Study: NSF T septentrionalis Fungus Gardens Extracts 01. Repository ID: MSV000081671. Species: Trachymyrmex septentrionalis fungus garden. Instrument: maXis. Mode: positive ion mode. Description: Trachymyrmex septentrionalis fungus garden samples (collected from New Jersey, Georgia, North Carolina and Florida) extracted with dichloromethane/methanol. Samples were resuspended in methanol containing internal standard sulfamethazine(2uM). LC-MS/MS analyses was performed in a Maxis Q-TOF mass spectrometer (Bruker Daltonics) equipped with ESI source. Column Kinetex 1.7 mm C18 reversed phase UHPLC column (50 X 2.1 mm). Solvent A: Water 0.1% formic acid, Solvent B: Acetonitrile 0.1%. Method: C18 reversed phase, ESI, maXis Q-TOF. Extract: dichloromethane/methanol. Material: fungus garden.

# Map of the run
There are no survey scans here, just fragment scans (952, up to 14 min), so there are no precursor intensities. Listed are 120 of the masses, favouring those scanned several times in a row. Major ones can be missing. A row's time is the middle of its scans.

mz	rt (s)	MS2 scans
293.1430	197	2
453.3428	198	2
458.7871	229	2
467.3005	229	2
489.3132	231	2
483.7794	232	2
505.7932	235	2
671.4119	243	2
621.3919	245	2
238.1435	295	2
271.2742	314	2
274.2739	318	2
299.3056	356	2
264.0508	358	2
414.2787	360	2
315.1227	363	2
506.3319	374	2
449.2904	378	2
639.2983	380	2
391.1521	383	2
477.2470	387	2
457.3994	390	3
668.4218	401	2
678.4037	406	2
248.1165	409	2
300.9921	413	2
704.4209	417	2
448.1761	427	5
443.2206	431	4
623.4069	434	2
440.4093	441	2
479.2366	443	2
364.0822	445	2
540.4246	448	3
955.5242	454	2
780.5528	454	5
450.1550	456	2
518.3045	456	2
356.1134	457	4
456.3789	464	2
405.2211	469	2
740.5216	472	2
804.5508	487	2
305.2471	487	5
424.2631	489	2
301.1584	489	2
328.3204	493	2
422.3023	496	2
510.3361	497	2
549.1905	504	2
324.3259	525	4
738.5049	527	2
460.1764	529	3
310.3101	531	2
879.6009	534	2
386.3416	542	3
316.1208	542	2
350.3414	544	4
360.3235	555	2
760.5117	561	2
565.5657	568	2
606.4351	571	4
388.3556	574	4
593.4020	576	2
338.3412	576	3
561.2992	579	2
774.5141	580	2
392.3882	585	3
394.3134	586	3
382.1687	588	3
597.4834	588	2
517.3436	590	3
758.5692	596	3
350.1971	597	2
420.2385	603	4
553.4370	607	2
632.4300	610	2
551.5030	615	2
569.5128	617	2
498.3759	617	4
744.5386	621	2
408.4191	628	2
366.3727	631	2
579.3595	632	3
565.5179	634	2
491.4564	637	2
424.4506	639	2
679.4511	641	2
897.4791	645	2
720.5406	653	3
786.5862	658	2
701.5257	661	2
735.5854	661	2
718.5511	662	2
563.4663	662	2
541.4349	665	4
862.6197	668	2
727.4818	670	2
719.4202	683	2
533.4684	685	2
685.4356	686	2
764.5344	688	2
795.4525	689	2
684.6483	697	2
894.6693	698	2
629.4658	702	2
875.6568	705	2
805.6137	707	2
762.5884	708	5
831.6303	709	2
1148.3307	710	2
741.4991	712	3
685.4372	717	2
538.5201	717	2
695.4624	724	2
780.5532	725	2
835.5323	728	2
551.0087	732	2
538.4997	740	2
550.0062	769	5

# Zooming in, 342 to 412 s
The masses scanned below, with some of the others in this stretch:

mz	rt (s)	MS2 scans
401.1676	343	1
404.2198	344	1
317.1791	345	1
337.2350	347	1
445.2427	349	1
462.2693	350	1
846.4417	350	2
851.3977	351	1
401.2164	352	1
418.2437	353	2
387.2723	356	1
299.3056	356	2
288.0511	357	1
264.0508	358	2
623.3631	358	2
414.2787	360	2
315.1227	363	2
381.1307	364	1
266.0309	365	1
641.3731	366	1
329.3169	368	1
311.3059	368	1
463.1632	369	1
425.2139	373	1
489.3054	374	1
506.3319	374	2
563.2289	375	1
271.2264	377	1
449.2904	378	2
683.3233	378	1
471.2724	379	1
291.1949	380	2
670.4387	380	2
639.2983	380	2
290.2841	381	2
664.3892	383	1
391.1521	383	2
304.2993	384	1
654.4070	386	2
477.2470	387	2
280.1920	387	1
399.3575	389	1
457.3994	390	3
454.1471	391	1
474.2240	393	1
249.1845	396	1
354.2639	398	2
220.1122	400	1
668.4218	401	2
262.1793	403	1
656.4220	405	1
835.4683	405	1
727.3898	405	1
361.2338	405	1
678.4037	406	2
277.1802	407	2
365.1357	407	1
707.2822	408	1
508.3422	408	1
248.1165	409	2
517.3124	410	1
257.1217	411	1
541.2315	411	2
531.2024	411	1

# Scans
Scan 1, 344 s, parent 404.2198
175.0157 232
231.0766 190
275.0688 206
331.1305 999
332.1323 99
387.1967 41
Reads as metal adduct ion.

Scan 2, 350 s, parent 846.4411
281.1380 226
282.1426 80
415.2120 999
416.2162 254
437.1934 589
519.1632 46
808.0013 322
Ion formula probably C48H64NO12+. Another ion of the same compound would help confirm this.
Annotated peaks: 281.1380 = C15H21O5+; 415.2120 = C24H31O6+; 437.1934 = C26H29O6+; 519.1632 = C29H27O9+

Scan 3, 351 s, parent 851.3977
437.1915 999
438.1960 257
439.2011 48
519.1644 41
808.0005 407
Ion formula probably C48H60NaO12+.

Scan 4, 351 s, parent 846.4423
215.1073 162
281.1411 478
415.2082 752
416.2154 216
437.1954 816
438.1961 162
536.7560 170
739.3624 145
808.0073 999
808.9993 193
Ion formula probably C48H64NO12+. Another ion of the same compound would help confirm this.

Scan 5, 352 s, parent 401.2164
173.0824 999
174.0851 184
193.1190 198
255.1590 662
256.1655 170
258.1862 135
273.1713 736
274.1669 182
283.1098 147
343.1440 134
Ion formula probably C20H33O8+. Another ion of the same compound would help confirm this.

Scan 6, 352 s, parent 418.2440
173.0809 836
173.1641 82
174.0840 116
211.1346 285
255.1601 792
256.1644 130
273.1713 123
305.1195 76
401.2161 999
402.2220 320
Ion formula probably C20H36NO8+. A better scan would help confirm this.
Annotated peaks: 173.0809 = C8H13O4+; 211.1346 = C15H17N+•; 273.1713 = C17H23NO2+•; 401.2161 = C20H33O8+

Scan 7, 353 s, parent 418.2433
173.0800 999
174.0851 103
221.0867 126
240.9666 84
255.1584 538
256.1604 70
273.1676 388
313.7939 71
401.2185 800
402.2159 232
Ion formula probably C20H36NO8+. A better scan would help confirm this.
Annotated peaks: 173.0800 = C8H13O4+; 255.1584 = C14H23O4+; 401.2185 = C20H33O8+

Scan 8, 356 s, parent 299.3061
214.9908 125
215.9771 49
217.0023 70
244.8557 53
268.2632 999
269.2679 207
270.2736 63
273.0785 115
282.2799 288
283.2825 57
Likely formula C18H38N2O ([M+H]+, ion C18H39N2O+). A better scan would help confirm this.
Annotated peaks: 268.2632 = C17H34NO+; 282.2799 = C18H36NO+

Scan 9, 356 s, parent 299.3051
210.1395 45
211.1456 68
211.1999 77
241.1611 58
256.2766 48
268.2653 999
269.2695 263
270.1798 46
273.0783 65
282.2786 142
Composition C18H39N2O+; not identified further. A better scan would help confirm this.

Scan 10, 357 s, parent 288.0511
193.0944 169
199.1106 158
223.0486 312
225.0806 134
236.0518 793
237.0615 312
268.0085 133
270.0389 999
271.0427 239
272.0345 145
Composition C15H14NOS2+; not identified further. A better scan would help confirm this.

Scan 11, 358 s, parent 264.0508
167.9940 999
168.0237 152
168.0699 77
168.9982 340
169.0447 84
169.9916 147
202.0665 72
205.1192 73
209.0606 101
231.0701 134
Ion formula probably C13H14NOS2+. A better scan would help confirm this.
Annotated peaks: 167.9940 = C7H6NS2+; 231.0701 = C13H13NOS+•
Ranked candidates for C13H13NOS2 [M+H]+: 2-(1,3-benzothiazol-2-ylsulfanyl)cyclohexan-1-one, O=C1CCCCC1Sc1nc2ccccc2s1 (0.29); not listed (0.71)

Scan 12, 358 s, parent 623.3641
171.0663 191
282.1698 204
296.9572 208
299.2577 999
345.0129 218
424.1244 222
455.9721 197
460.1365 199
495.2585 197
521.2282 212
Neutral losses: C12H20O10 to 299.2577.

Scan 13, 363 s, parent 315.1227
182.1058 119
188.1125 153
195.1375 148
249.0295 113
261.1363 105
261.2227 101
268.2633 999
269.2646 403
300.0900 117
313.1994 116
Ion formula probably C18H19O5+. A better scan would help confirm this. Much of the strong signal is not assigned to this ion.

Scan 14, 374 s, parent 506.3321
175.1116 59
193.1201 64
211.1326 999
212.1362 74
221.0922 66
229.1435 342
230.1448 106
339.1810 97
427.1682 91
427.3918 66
Ion formula probably C25H48NO9+.
Annotated peaks: 175.1116 = C12H15O+; 211.1326 = C12H19O3+; 229.1435 = C12H21O4+

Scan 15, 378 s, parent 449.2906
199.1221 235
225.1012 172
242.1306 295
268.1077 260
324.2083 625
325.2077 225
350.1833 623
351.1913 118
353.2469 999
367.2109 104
Tentatively O=C(Nc1ccc(Cc2ccc(NC(=O)NC3CCCCC3)cc2)cc1)NC1CCCCC1 (C27H36N4O2, [M+H]+).
Annotated peaks: 199.1221 = C13H15N2+; 225.1012 = C14H13N2O+; 242.1306 = C16H18O2+•; 268.1077 = C15H14N3O2+; 353.2469 = C24H33O2+; 367.2109 = C21H27N4O2+
Ranked candidates for C27H36N4O2 [M+H]+: O=C(Nc1ccc(Cc2ccc(NC(=O)NC3CCCCC3)cc2)cc1)NC1CCCCC1 (0.56); not listed (0.44)

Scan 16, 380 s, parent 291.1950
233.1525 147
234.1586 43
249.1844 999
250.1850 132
Composition C18H27O3+; not identified further. A better scan would help confirm this.
Annotated peaks: 233.1525 = C15H21O2+; 249.1844 = C16H25O2+
Ranked candidates: COC(=O)CC(O)c1cc(C(C)(C)C)c(O)c(C(C)(C)C)c1 as [M+H-H2O]+ (0.07); 1-(3,5-ditert-butyl-4-hydroxyphenyl)butane-1,3-dione, CC(=O)CC(=O)c1cc(C(C)(C)C)c(O)c(C(C)(C)C)c1 as [M+H]+ (0.04); not listed (0.89)

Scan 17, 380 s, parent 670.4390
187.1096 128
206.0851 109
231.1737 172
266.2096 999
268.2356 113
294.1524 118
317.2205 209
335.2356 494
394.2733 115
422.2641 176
Ion formula probably C33H60N5O9+. A better scan would help confirm this.
Annotated peaks: 187.1096 = C11H13N3+•; 231.1737 = C16H23O+; 266.2096 = C14H26N4O+•; 335.2356 = C24H31O+; 422.2641 = C22H36N3O5+
Ranked candidates for C33H59N5O9 [M+H]+: Stephensiolide I, CCCCCCCCCCCC(=O)NC1C(=O)NC(CO)C(=O)NC(CO)C(=O)NC(C(C)C)C(=O)NC(C(C)CC)C(=O)OC1C (0.24); not listed (0.76)

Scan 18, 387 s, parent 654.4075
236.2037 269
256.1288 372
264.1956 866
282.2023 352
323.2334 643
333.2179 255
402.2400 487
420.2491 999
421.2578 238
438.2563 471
Ion formula probably C32H56N5O9+.
Annotated peaks: 256.1288 = C11H18N3O4+; 264.1956 = C16H26NO2+; 282.2023 = C11H28N3O5+; 323.2334 = C18H31N2O3+; 333.2179 = C19H29N2O3+; 420.2491 = C22H34N3O5+; 421.2578 = C24H37O6+; 438.2563 = C17H36N5O8+
Ranked candidates for C32H55N5O9 [M+H]+: Stephensiolide E, CCCCCCC=CCCCC(=O)NC1C(=O)NC(CO)C(=O)NC(CO)C(=O)NC(C(C)C)C(=O)NC(C(C)C)C(=O)OC1C (0.37); not listed (0.63)

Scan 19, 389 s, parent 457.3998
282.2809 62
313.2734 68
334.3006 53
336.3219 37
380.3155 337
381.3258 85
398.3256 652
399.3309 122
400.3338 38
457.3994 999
Neutral losses: C3H9N to 398.3256. Tentative formulas, best first: C26H53N2O4+ 0.13.

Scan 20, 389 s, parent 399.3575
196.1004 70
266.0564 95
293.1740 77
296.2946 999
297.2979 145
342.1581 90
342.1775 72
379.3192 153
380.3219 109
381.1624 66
[M+H]+ of C23H46N2O3; probably pendecamaine, CCCCCCCCCCCCCCCC(=O)NCCC[N+](C)(C)CC(=O)[O-] or a near isomer. Class: Carboxylic acids and derivatives. A better scan would help confirm this.
Annotated peaks: 296.2946 = C19H38NO+

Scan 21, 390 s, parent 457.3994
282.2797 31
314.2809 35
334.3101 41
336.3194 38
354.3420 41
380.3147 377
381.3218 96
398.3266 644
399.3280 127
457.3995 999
Neutral losses: C3H9N to 398.3266. Tentative formulas, best first: C26H53N2O4+ 0.43.

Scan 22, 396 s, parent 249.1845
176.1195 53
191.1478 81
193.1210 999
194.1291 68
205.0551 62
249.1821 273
Composition C16H25O2+; not identified further. A better scan would help confirm this.

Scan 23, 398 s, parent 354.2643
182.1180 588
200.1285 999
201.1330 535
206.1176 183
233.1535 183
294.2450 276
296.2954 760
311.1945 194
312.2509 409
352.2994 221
Composition C20H36NO4+; not identified further. Much of the strong signal is not assigned to this ion.

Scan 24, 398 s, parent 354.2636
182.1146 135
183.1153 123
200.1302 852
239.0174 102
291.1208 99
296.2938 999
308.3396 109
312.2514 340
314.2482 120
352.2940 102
Ion formula probably C20H36NO4+. Much of the strong signal is not assigned to this ion.

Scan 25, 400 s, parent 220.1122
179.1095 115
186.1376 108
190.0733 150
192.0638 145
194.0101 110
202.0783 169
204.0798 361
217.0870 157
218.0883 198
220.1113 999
Ion formula probably C16H14N+.

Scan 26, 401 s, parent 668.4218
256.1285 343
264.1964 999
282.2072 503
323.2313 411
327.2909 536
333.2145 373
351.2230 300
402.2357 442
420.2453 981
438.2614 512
[M+H]+ of C33H57N5O9; a weak lead is Stephensiolide F, CCCCCCC=CCCCC(=O)NC1C(=O)NC(CO)C(=O)NC(CO)C(=O)NC(C(C)C)C(=O)NC(C(C)CC)C(=O)OC1C or something close to it. Class: Peptidomimetics.
Annotated peaks: 256.1285 = C11H18N3O4+; 264.1964 = C16H26NO2+; 282.2072 = C16H28NO3+; 327.2909 = C23H37N+•; 351.2230 = C14H31N4O6+; 420.2453 = C17H34N5O7+
Ranked candidates for C33H57N5O9 [M+H]+: Stephensiolide F, CCCCCCC=CCCCC(=O)NC1C(=O)NC(CO)C(=O)NC(CO)C(=O)NC(C(C)C)C(=O)NC(C(C)CC)C(=O)OC1C (0.27); not listed (0.73)

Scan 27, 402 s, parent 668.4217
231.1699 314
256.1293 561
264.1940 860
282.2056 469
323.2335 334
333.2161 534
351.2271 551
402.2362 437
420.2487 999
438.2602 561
[M+H]+ of C33H57N5O9; a weak lead is Stephensiolide F, CCCCCCC=CCCCC(=O)NC1C(=O)NC(CO)C(=O)NC(CO)C(=O)NC(C(C)C)C(=O)NC(C(C)CC)C(=O)OC1C or something close to it. Class: Peptidomimetics.
Annotated peaks: 231.1699 = C11H23N2O3+; 256.1293 = C11H18N3O4+; 282.2056 = C16H28NO3+; 323.2335 = C18H31N2O3+; 333.2161 = C19H29N2O3+; 351.2271 = C19H31N2O4+; 420.2487 = C22H34N3O5+; 438.2602 = C22H36N3O6+
Ranked candidates for C33H57N5O9 [M+H]+: Stephensiolide F, CCCCCCC=CCCCC(=O)NC1C(=O)NC(CO)C(=O)NC(CO)C(=O)NC(C(C)C)C(=O)NC(C(C)CC)C(=O)OC1C (0.27); not listed (0.73)

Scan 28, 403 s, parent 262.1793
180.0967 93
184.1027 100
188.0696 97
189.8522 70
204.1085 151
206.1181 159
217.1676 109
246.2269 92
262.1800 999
Ion formula probably C16H24NO2+.

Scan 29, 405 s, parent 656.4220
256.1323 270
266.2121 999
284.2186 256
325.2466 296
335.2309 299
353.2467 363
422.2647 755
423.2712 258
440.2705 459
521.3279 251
Likely formula C32H57N5O9 ([M+H]+, ion C32H58N5O9+).
Annotated peaks: 256.1323 = C16H18NO2+; 266.2121 = C16H28NO2+; 325.2466 = C16H31N5O2+•; 353.2467 = C24H33O2+; 422.2647 = C22H36N3O5+; 423.2712 = C19H39N2O8+; 440.2705 = C17H38N5O8+
Ranked candidates for C32H57N5O9 [M+H]+: Stephensiolide G, CCCCCCCCCCCC(=O)NC1C(=O)NC(CO)C(=O)NC(CO)C(=O)NC(C(C)C)C(=O)NC(C(C)C)C(=O)OC1C (0.29); not listed (0.71)

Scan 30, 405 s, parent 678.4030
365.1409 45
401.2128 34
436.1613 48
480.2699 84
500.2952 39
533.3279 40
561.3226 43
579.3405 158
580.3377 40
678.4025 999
Appears at about the same time as scan 29, and the two masses fit one molecule, C32H57N5O9, as [M+H]+ there and [M+Na]+ here. So this ion is probably C32H57N5NaO9+.
Annotated peaks: 579.3405 = C29H47N4O8+; 678.4025 = C32H57N5NaO9+ (precursor)

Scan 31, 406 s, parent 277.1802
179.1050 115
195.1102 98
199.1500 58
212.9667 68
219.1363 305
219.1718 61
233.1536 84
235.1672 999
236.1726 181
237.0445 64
Composition C17H25O3+; not identified further. A better scan would help confirm this.

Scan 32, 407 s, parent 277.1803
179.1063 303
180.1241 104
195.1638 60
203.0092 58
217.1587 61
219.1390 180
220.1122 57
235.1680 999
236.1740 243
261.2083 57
Ion formula probably C17H25O3+. A better scan would help confirm this.
Annotated peaks: 179.1063 = C11H15O2+; 217.1587 = C15H21O+; 235.1680 = C15H23O2+

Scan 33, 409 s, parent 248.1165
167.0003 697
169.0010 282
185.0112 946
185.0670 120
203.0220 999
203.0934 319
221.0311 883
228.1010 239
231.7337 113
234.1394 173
Reads as metal adduct ion.

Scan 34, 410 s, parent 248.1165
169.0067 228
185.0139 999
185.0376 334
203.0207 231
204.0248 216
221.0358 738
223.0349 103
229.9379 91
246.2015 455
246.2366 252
Ion formula probably C10H19ClN3O2+. A better scan would help confirm this. Much of the strong signal is not assigned to this ion.

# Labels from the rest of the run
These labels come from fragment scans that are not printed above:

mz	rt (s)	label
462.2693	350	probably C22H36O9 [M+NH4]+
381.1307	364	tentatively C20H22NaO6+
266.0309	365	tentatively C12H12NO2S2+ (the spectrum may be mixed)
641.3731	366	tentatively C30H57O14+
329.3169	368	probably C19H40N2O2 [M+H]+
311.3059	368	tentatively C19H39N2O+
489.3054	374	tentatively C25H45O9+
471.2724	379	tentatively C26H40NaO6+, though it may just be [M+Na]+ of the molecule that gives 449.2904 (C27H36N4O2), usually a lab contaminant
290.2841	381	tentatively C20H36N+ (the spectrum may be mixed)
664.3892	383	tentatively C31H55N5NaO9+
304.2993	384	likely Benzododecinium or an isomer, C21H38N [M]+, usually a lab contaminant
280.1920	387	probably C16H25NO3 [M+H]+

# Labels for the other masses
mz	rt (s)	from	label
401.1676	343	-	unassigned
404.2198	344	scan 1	probably a metal adduct ion
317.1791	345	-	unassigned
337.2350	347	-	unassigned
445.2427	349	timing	probably [M+H]+ of the molecule that gives 462.2693 (C22H36O9)
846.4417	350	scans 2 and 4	tentatively C48H64NO12+
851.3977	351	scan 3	tentatively C48H60NaO12+
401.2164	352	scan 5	tentatively C20H33O8+
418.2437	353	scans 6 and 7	tentatively C20H36NO8+
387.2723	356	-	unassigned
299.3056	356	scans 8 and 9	probably C18H38N2O [M+H]+
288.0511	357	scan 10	probably C15H14NOS2+
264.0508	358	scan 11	tentatively C13H14NOS2+
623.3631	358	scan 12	unassigned
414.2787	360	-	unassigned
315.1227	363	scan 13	tentatively C18H19O5+ (the spectrum may be mixed)
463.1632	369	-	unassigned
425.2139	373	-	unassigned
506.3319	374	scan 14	tentatively C25H48NO9+
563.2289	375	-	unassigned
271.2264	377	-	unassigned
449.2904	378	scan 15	tentatively O=C(Nc1ccc(Cc2ccc(NC(=O)NC3CCCCC3)cc2)cc1)NC1CCCCC1, C27H36N4O2 [M+H]+, usually a lab contaminant
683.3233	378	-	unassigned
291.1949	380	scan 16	probably C18H27O3+
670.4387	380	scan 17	tentatively C33H60N5O9+
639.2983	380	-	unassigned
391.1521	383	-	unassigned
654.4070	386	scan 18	tentatively C32H56N5O9+
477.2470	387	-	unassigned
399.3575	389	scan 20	likely pendecamaine or an isomer, C23H46N2O3 [M+H]+, usually a lab contaminant
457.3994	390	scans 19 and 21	unassigned
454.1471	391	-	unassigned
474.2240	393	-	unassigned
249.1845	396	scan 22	probably C16H25O2+
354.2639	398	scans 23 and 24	probably C20H36NO4+ (the spectrum may be mixed)
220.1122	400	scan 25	tentatively C16H14N+
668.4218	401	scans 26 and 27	tentatively Stephensiolide F or an isomer, C33H57N5O9 [M+H]+
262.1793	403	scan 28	tentatively C16H24NO2+
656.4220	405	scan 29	probably C32H57N5O9 [M+H]+
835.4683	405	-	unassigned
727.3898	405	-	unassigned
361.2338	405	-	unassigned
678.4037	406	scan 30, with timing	probably [M+Na]+ of the molecule that gives 656.4220 (C32H57N5O9)
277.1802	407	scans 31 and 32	probably C17H25O3+
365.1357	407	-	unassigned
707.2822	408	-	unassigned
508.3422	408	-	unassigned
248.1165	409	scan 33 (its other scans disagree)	probably a metal adduct ion
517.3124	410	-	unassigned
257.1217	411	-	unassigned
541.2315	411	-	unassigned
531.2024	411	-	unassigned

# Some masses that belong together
- At 350 s, 2 masses probably come from one molecule, C22H36O9: 462.2693 [M+NH4]+ and 445.2427 [M+H]+.
- At 405 s, 2 masses probably come from one molecule, C32H57N5O9: 656.4220 [M+H]+ and 678.4037 [M+Na]+.